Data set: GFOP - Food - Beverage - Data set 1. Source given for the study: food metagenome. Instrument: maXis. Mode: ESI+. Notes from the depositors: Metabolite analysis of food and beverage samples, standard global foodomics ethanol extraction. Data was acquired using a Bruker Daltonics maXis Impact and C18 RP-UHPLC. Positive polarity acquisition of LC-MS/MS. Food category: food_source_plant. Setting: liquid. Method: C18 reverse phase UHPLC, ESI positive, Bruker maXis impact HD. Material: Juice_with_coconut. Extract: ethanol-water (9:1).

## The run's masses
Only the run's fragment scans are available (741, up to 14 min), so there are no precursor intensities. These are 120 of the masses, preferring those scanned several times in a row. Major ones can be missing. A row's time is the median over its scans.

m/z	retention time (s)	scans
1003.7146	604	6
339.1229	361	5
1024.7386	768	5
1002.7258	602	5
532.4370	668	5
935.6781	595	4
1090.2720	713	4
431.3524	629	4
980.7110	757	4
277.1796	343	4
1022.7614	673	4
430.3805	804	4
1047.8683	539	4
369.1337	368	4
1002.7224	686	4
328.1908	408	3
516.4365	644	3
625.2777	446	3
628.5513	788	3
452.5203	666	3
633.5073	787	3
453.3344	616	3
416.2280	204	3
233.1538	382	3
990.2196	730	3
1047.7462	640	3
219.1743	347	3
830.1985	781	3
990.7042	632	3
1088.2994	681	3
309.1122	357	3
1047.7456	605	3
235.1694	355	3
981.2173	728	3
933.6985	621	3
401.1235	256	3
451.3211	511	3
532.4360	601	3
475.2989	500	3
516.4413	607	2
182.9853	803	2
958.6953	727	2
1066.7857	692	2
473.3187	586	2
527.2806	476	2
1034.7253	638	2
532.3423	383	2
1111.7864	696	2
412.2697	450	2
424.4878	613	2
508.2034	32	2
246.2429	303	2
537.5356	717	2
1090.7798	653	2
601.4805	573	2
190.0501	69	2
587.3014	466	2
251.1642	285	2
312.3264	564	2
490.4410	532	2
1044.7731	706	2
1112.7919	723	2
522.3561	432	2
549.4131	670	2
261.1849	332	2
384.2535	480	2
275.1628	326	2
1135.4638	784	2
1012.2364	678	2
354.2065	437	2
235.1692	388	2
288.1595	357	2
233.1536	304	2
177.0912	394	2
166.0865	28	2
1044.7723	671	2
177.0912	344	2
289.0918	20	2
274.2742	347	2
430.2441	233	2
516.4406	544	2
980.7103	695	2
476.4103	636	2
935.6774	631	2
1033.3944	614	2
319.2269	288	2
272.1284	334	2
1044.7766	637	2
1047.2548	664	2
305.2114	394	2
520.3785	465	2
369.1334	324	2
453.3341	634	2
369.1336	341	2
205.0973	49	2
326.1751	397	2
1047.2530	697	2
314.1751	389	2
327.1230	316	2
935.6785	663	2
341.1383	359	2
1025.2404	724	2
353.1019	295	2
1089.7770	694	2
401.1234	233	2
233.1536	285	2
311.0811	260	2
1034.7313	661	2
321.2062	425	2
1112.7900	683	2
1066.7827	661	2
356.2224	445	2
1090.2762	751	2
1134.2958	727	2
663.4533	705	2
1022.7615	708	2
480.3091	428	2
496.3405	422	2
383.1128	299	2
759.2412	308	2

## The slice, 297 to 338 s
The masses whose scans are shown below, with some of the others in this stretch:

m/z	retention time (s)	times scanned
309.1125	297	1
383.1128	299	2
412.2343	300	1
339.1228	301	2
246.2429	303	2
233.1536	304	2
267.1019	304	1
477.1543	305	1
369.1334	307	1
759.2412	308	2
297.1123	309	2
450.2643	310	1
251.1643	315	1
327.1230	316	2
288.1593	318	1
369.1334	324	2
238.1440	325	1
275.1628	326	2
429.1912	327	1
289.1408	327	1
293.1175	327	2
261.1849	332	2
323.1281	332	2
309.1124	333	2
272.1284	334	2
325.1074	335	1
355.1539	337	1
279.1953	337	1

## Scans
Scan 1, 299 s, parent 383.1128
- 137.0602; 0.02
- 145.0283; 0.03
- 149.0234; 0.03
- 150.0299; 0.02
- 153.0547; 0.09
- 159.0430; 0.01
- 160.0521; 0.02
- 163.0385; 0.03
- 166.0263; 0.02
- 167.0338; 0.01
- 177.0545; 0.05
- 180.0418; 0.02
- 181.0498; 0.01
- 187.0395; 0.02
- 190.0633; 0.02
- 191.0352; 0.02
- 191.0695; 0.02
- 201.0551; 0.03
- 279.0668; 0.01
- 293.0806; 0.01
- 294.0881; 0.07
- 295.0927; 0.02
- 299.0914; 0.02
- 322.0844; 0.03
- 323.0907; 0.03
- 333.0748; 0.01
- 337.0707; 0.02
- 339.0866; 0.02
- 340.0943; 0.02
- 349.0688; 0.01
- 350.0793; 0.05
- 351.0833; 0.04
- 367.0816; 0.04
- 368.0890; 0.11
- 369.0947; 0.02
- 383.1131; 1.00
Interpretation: C21H19O7+; most likely C21H18O7 as [M+H]+. No structure assigned.
Fragment ions: 383.1131 precursor | 368.0890 C20H16O7+• | 367.0816 C20H15O7+ (CH4 lost) | 350.0793 C20H14O6+• | 340.0943 C19H16O6+• | 339.0866 C19H15O6+ (C2H4O lost) | 337.0707 C19H13O6+ (C2H6O lost) | 322.0844 C19H14O5+• | 299.0914 C17H15O5+ (C4H4O2 lost) | 294.0881 C18H14O4+• | 293.0806 C18H13O4+ (C3H6O3 lost) | 279.0668 C17H11O4+ | 201.0551 C12H9O3+ | 191.0352 C10H7O4+ | 190.0633 C11H10O3+• | 187.0395 C11H7O3+ | 181.0498 C9H9O4+ | 180.0418 C9H8O4+• | 177.0545 C10H9O3+ | 167.0338 C8H7O4+ | 166.0263 C8H6O4+• | 163.0385 C9H7O3+ | 160.0521 C10H8O2+• | 153.0547 C8H9O3+ | 149.0234 C8H5O3+ | 145.0283 C9H5O2+ | 137.0602 C8H9O2+
Ranked candidates for C21H18O7 [M+H]+: 0.47 COc1cc(C=CC2=CC(=O)C(=Cc3cc(O)c(O)c(OC)c3)O2)ccc1O | 0.53 none of these

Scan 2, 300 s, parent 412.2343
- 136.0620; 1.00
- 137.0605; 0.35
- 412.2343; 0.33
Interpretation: Tentatively CCCCCC(CC(=O)CCc1ccc(O)c(OC)c1)n1cnc2c(N)ncnc21 (C22H29N5O3, [M+H]+). Likely class: Imidazopyrimidines.
Fragment ions: 412.2343 precursor | 137.0605 C8H9O2+ | 136.0620 C5H6N5+
Ranked candidates for C22H29N5O3 [M+H]+: 0.65 CCCCCC(CC(=O)CCc1ccc(O)c(OC)c1)n1cnc2c(N)ncnc21 | 0.35 none of these

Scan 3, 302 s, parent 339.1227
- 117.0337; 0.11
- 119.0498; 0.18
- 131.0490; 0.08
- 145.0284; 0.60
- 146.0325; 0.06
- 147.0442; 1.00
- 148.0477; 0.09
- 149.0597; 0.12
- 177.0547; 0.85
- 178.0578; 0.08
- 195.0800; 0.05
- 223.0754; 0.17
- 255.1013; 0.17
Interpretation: [M+H]+ of Demethoxycurcumin (C20H18O5); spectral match. COc1cc(C=CC(=O)CC(=O)C=Cc2ccc(O)cc2)ccc1O.
Fragment ions: 255.1013 C16H15O3+ (C4H4O2 lost) | 223.0754 C15H11O2+ | 195.0800 C14H11O+ | 177.0547 C10H9O3+ feruloyl acylium | 149.0597 C9H9O2+ | 147.0442 C9H7O2+ coumaroyl acylium | 145.0284 C9H5O2+ | 131.0490 C9H7O+ | 119.0498 C8H7O+ from *C=Cc1ccc(O)cc1 | 117.0337 C8H5O+

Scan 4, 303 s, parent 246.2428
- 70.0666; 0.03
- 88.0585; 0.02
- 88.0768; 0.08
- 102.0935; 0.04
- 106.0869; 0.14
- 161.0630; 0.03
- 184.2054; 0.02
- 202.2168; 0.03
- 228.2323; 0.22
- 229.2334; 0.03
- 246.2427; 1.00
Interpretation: C14H32NO2+; most likely C14H31NO2 as [M+H]+. No structure assigned. A better scan would help confirm this.
Fragment ions: 246.2427 precursor | 228.2323 C14H30NO+ (H2O lost) | 202.2168 C12H28NO+ (C2H4O lost) | 184.2054 C12H26N+ (C2H6O2 lost) | 106.0869 C4H12NO2+ | 88.0768 C4H10NO+
Ranked candidates for C14H31NO2 [M+H]+: 0.20 3-(undecylamino)propane-1,2-diol, CCCCCCCCCCCNCC(O)CO | 0.80 none of these

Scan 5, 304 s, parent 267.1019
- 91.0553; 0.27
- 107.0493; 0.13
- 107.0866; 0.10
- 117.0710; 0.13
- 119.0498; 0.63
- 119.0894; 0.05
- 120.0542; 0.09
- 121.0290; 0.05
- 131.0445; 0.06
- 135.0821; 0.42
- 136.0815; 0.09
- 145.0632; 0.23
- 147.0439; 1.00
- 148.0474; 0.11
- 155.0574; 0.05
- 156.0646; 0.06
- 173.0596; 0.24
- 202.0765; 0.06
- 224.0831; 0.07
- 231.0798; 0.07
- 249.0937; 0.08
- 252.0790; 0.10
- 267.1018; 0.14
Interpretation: Ion formula C17H15O3+; adduct and structure open.
Fragment ions: 267.1018 precursor | 173.0596 C11H9O2+ (C6H6O lost) | 147.0439 C9H7O2+ | 121.0290 C7H5O2+ | 119.0498 C8H7O+ | 117.0710 C9H9+ | 107.0493 C7H7O+ | 91.0553 C7H7+

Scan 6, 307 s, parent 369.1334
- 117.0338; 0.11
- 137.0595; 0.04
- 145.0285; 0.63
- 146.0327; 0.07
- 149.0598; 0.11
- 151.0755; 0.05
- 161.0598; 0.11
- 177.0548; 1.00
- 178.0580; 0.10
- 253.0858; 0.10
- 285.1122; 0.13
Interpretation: [M+H]+ of curcumin (C21H20O6); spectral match. COc1cc(C=CC(=O)CC(=O)C=Cc2ccc(O)c(OC)c2)ccc1O The spectrum does not separate it from COc1cc(C=CC(=O)C=C(O)C=Cc2ccc(O)c(OC)c2)ccc1O.
Fragment ions: 285.1122 C17H17O4+ (C4H4O2 lost) | 253.0858 C16H13O3+ | 177.0548 C10H9O3+ | 161.0598 C10H9O2+ | 151.0755 C9H11O2+ | 149.0598 C9H9O2+ | 145.0285 C9H5O2+ | 137.0595 C8H9O2+ | 117.0338 C8H5O+

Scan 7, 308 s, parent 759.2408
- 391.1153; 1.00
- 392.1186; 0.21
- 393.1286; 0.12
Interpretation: Elutes with scan 6, and the two masses fit one molecule, C21H20O6, as [M+H]+ there and [2M+Na]+ here. So this ion is probably C42H40NaO12+.
Fragment ions: 393.1286 C30H17O+ | 391.1153 C21H20NaO6+

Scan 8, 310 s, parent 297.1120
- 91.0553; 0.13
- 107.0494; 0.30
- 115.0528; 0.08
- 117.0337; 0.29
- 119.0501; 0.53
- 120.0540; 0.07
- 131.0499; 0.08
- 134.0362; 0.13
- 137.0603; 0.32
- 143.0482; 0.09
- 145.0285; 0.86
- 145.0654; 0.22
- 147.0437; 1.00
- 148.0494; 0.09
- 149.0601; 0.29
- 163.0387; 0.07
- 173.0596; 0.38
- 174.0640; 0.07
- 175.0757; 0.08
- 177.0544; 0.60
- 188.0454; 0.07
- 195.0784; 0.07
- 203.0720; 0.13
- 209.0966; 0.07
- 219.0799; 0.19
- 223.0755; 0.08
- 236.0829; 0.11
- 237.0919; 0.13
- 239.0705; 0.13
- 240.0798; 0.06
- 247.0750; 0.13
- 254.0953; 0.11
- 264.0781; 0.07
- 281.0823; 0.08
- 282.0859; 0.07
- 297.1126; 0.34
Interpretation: [M+H]+ of C18H16O4, probably COc1cc(C=CC(=O)C=Cc2ccc(O)cc2)ccc1O.
Fragment ions: 297.1126 precursor | 281.0823 C17H13O4+ (CH4 lost) | 247.0750 C17H11O2+ | 239.0705 C15H11O3+ (C3H6O lost) | 237.0919 C16H13O2+ (C2H4O2 lost) | 236.0829 C16H12O2+• | 223.0755 C15H11O2+ (C3H6O2 lost) | 219.0799 C16H11O+ (C2H6O3 lost) | 209.0966 C15H13O+ (C3H4O3 lost) | 177.0544 C10H9O3+ feruloyl acylium | 175.0757 C11H11O2+ from *C=CC(=O)C=Cc1ccc(O)cc1 | 173.0596 C11H9O2+ from *C=CC(=O)C=Cc1ccc(O)cc1 | 163.0387 C9H7O3+ caffeoyl acylium | 149.0601 C9H9O2+ | 147.0437 C9H7O2+ coumaroyl acylium | 145.0654 C10H9O+ | 145.0285 C9H5O2+ | 137.0603 C8H9O2+ | 134.0362 C8H6O2+• | 131.0499 C9H7O+ | 119.0501 C8H7O+ from *C=Cc1ccc(O)cc1 | 117.0337 C8H5O+ | 107.0494 C7H7O+ | 91.0553 C7H7+ benzyl/tropylium
Ranked candidates for C18H16O4 [M+H]+: 0.72 COc1cc(C=CC(=O)C=Cc2ccc(O)cc2)ccc1O | 0.28 none of these

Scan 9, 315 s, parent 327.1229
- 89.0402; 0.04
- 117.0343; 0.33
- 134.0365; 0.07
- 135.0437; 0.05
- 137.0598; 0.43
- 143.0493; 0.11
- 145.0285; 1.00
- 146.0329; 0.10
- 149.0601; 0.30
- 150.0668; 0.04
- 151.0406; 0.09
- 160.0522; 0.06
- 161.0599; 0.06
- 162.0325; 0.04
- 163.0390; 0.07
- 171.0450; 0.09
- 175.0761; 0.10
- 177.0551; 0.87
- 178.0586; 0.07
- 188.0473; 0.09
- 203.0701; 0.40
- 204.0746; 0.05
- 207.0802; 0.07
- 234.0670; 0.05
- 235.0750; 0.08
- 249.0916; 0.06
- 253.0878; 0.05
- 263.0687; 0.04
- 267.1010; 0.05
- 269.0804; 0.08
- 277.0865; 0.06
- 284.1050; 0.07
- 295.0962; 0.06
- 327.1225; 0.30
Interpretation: Tentatively 1,5-Bis(4-hydroxy-3-methoxyphenyl)-1,4-pentadien-3-one, COc1cc(C=CC(=O)C=Cc2ccc(O)c(OC)c2)ccc1O (C19H18O5, [M+H]+).
Fragment ions: 327.1225 precursor | 295.0962 C18H15O4+ (CH4O lost) | 277.0865 C18H13O3+ | 269.0804 C16H13O4+ (C3H6O lost) | 249.0916 C17H13O2+ (C2H6O3 lost) | 235.0750 C16H11O2+ (C3H8O3 lost) | 207.0802 C15H11O+ | 203.0701 C12H11O3+ | 177.0551 C10H9O3+ | 175.0761 C11H11O2+ | 171.0450 C11H7O2+ | 163.0390 C9H7O3+ | 161.0599 C10H9O2+ | 149.0601 C9H9O2+ | 145.0285 C9H5O2+ | 143.0493 C10H7O+ | 137.0598 C8H9O2+ | 135.0437 C8H7O2+ | 117.0343 C8H5O+
Ranked candidates for C19H18O5 [M+H]+: 0.58 1,5-Bis(4-hydroxy-3-methoxyphenyl)-1,4-pentadien-3-one, COc1cc(C=CC(=O)C=Cc2ccc(O)c(OC)c2)ccc1O | 0.09 1,5-bis(2-hydroxy-5-methoxyphenyl)penta-1,4-dien-3-one, COc1ccc(O)c(C=CC(=O)C=Cc2cc(OC)ccc2O)c1 | 0.33 none of these

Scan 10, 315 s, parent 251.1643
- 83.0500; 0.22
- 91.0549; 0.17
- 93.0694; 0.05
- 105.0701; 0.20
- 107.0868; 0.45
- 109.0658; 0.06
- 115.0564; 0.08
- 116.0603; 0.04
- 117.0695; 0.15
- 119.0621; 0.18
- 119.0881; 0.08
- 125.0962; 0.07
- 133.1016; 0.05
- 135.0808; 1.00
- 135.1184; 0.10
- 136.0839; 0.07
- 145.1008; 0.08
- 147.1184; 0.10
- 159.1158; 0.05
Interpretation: Ion formula C15H23O3+; adduct and structure open.
Fragment ions: 145.1008 C11H13+ | 135.0808 C9H11O+ | 133.1016 C10H13+ | 125.0962 C8H13O+ | 117.0695 C9H9+ | 109.0658 C7H9O+ | 105.0701 C8H9+ | 93.0694 C7H9+ | 91.0549 C7H7+ | 83.0500 C5H7O+

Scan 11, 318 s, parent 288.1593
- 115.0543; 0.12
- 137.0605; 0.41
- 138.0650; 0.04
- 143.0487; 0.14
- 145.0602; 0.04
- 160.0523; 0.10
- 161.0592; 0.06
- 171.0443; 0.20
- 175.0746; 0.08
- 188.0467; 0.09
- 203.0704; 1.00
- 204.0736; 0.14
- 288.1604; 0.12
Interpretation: Ion formula C17H22NO3+; adduct and structure open.
Fragment ions: 288.1604 precursor | 203.0704 C12H11O3+ (C5H11N lost) | 171.0443 C11H7O2+ | 161.0592 C10H9O2+ | 143.0487 C10H7O+ | 137.0605 C8H9O2+ | 115.0543 C9H7+

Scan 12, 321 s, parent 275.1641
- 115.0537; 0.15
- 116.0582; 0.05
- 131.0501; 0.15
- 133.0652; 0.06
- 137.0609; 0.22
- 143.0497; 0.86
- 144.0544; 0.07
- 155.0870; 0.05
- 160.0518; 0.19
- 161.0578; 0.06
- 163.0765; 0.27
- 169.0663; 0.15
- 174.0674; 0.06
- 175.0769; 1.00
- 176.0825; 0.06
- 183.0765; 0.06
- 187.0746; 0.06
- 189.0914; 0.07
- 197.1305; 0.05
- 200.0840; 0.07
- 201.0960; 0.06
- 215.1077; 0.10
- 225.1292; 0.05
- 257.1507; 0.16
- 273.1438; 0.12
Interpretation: Tentative composition C17H23O3+. Another ion of the same compound would help confirm this.
Fragment ions: 215.1077 C14H15O2+ (C3H8O lost) | 189.0914 C12H13O2+ (C5H10O lost) | 163.0765 C10H11O2+ | 160.0518 C10H8O2+• | 143.0497 C10H7O+ | 137.0609 C8H9O2+ | 133.0652 C9H9O+ | 131.0501 C9H7O+ | 115.0537 C9H7+

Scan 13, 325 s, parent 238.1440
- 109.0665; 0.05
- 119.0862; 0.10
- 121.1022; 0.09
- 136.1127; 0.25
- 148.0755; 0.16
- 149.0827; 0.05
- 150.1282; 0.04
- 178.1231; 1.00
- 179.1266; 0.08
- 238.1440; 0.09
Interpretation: C13H20NO3+; most likely C13H19NO3 as [M+H]+. No structure assigned.
Fragment ions: 238.1440 precursor | 178.1231 C11H16NO+ (C2H4O2 lost) | 150.1282 C10H16N+ (C3H4O3 lost) | 148.0755 C9H10NO+ (C4H10O2 lost) | 136.1127 C9H14N+ | 121.1022 C9H13+ | 119.0862 C9H11+

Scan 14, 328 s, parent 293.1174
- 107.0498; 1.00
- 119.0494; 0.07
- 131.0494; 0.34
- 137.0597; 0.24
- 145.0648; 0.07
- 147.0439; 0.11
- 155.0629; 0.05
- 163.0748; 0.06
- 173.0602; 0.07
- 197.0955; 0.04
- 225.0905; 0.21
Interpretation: C19H17O3+; most likely C19H16O3 as [M+H]+. No structure assigned.
Fragment ions: 225.0905 C15H13O2+ (C4H4O lost) | 197.0955 C14H13O+ (C5H4O2 lost) | 173.0602 C11H9O2+ | 163.0748 C10H11O2+ | 147.0439 C9H7O2+ | 145.0648 C10H9O+ | 137.0597 C8H9O2+ | 131.0494 C9H7O+ | 119.0494 C8H7O+ | 107.0498 C7H7O+

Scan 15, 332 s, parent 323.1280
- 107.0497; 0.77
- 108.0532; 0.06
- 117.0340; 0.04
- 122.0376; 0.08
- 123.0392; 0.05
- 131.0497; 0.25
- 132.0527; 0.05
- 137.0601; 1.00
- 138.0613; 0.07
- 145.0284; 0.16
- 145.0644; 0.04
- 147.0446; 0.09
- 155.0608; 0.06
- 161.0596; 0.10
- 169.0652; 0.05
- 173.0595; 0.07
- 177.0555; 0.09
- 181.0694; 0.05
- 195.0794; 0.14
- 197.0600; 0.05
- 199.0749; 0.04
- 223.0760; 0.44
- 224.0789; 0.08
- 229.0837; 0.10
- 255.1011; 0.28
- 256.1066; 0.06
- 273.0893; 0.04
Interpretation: C20H19O4+; most likely C20H18O4 as [M+H]+. No structure assigned.
Fragment ions: 255.1011 C16H15O3+ (C4H4O lost) | 223.0760 C15H11O2+ | 199.0749 C13H11O2+ | 197.0600 C13H9O2+ | 177.0555 C10H9O3+ | 173.0595 C11H9O2+ | 169.0652 C12H9O+ | 161.0596 C10H9O2+ | 147.0446 C9H7O2+ | 145.0644 C10H9O+ | 145.0284 C9H5O2+ | 137.0601 C8H9O2+ | 131.0497 C9H7O+ | 117.0340 C8H5O+ | 107.0497 C7H7O+
Ranked candidates for C20H18O4 [M+H]+: 0.41 COc1cc(C=CC(=O)C=CC=Cc2ccc(O)cc2)ccc1O | 0.05 COc1cc(C=CC=CC(=O)C=Cc2ccc(O)cc2)ccc1O | 0.54 none of these

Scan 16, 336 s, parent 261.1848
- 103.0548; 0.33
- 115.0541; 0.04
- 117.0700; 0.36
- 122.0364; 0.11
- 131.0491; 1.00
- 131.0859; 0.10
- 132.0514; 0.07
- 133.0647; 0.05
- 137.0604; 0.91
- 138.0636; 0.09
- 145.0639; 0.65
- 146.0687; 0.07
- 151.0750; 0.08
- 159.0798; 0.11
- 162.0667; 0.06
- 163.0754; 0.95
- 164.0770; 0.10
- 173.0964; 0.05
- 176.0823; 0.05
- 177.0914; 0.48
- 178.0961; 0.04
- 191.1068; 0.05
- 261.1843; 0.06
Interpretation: Tentatively Paradol, CCCCCCCC(=O)CCc1ccc(O)c(OC)c1 (C17H26O3, [M+H-H2O]+).
Fragment ions: 261.1843 precursor | 191.1068 C12H15O2+ (C5H10 lost) | 177.0914 C11H13O2+ (C6H12 lost) | 173.0964 C12H13O+ (C5H12O lost) | 163.0754 C10H11O2+ (C7H14 lost) | 159.0798 C11H11O+ | 151.0750 C9H11O2+ | 137.0604 C8H9O2+ | 133.0647 C9H9O+ | 131.0859 C10H11+ | 131.0491 C9H7O+ | 122.0364 C7H6O2+• | 117.0700 C9H9+ | 115.0541 C9H7+ | 103.0548 C8H7+
Ranked candidates for C17H26O3 [M+H-H2O]+: 0.67 Paradol, CCCCCCCC(=O)CCc1ccc(O)c(OC)c1 | 0.33 none of these

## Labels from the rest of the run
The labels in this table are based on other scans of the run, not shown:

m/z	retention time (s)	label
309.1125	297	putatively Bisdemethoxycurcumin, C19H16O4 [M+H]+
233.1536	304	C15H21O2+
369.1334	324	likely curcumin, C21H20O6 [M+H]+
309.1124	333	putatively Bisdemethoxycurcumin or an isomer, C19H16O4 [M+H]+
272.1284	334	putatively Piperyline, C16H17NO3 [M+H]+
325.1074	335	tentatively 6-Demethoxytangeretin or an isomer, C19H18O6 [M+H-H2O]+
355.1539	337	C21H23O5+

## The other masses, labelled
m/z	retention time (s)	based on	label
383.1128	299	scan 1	probably C21H18O7 [M+H]+
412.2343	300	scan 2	tentatively CCCCCC(CC(=O)CCc1ccc(O)c(OC)c1)n1cnc2c(N)ncnc21, C22H29N5O3 [M+H]+
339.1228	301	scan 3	putatively Demethoxycurcumin, C20H18O5 [M+H]+
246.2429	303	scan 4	probably C14H31NO2 [M+H]+
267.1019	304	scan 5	C17H15O3+
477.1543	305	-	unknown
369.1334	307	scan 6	putatively curcumin or an isomer, C21H20O6 [M+H]+
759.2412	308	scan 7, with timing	probably [2M+Na]+ of the molecule that gives 369.1334 (putatively curcumin or an isomer)
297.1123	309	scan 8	likely COc1cc(C=CC(=O)C=Cc2ccc(O)cc2)ccc1O, C18H16O4 [M+H]+
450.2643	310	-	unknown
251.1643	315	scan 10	C15H23O3+
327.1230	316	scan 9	tentatively 1,5-Bis(4-hydroxy-3-methoxyphenyl)-1,4-pentadien-3-one, C19H18O5 [M+H]+
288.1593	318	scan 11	C17H22NO3+
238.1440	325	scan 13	probably C13H19NO3 [M+H]+
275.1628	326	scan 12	tentatively C17H23O3+
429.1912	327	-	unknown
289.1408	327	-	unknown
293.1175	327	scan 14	probably C19H16O3 [M+H]+
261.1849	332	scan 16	tentatively Paradol, C17H26O3 [M+H-H2O]+
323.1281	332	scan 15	probably C20H18O4 [M+H]+
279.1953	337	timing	probably [M+H]+ of the molecule that gives 261.1849 (tentatively Paradol)

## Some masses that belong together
- At 307 s, 2 masses probably come from one molecule, putatively curcumin or an isomer (C21H20O6): 369.1334 [M+H]+ and 759.2412 [2M+Na]+.
- At 332 s, 2 masses probably come from one molecule, tentatively Paradol (C17H26O3): 261.1849 [M+H-H2O]+ and 279.1953 [M+H]+.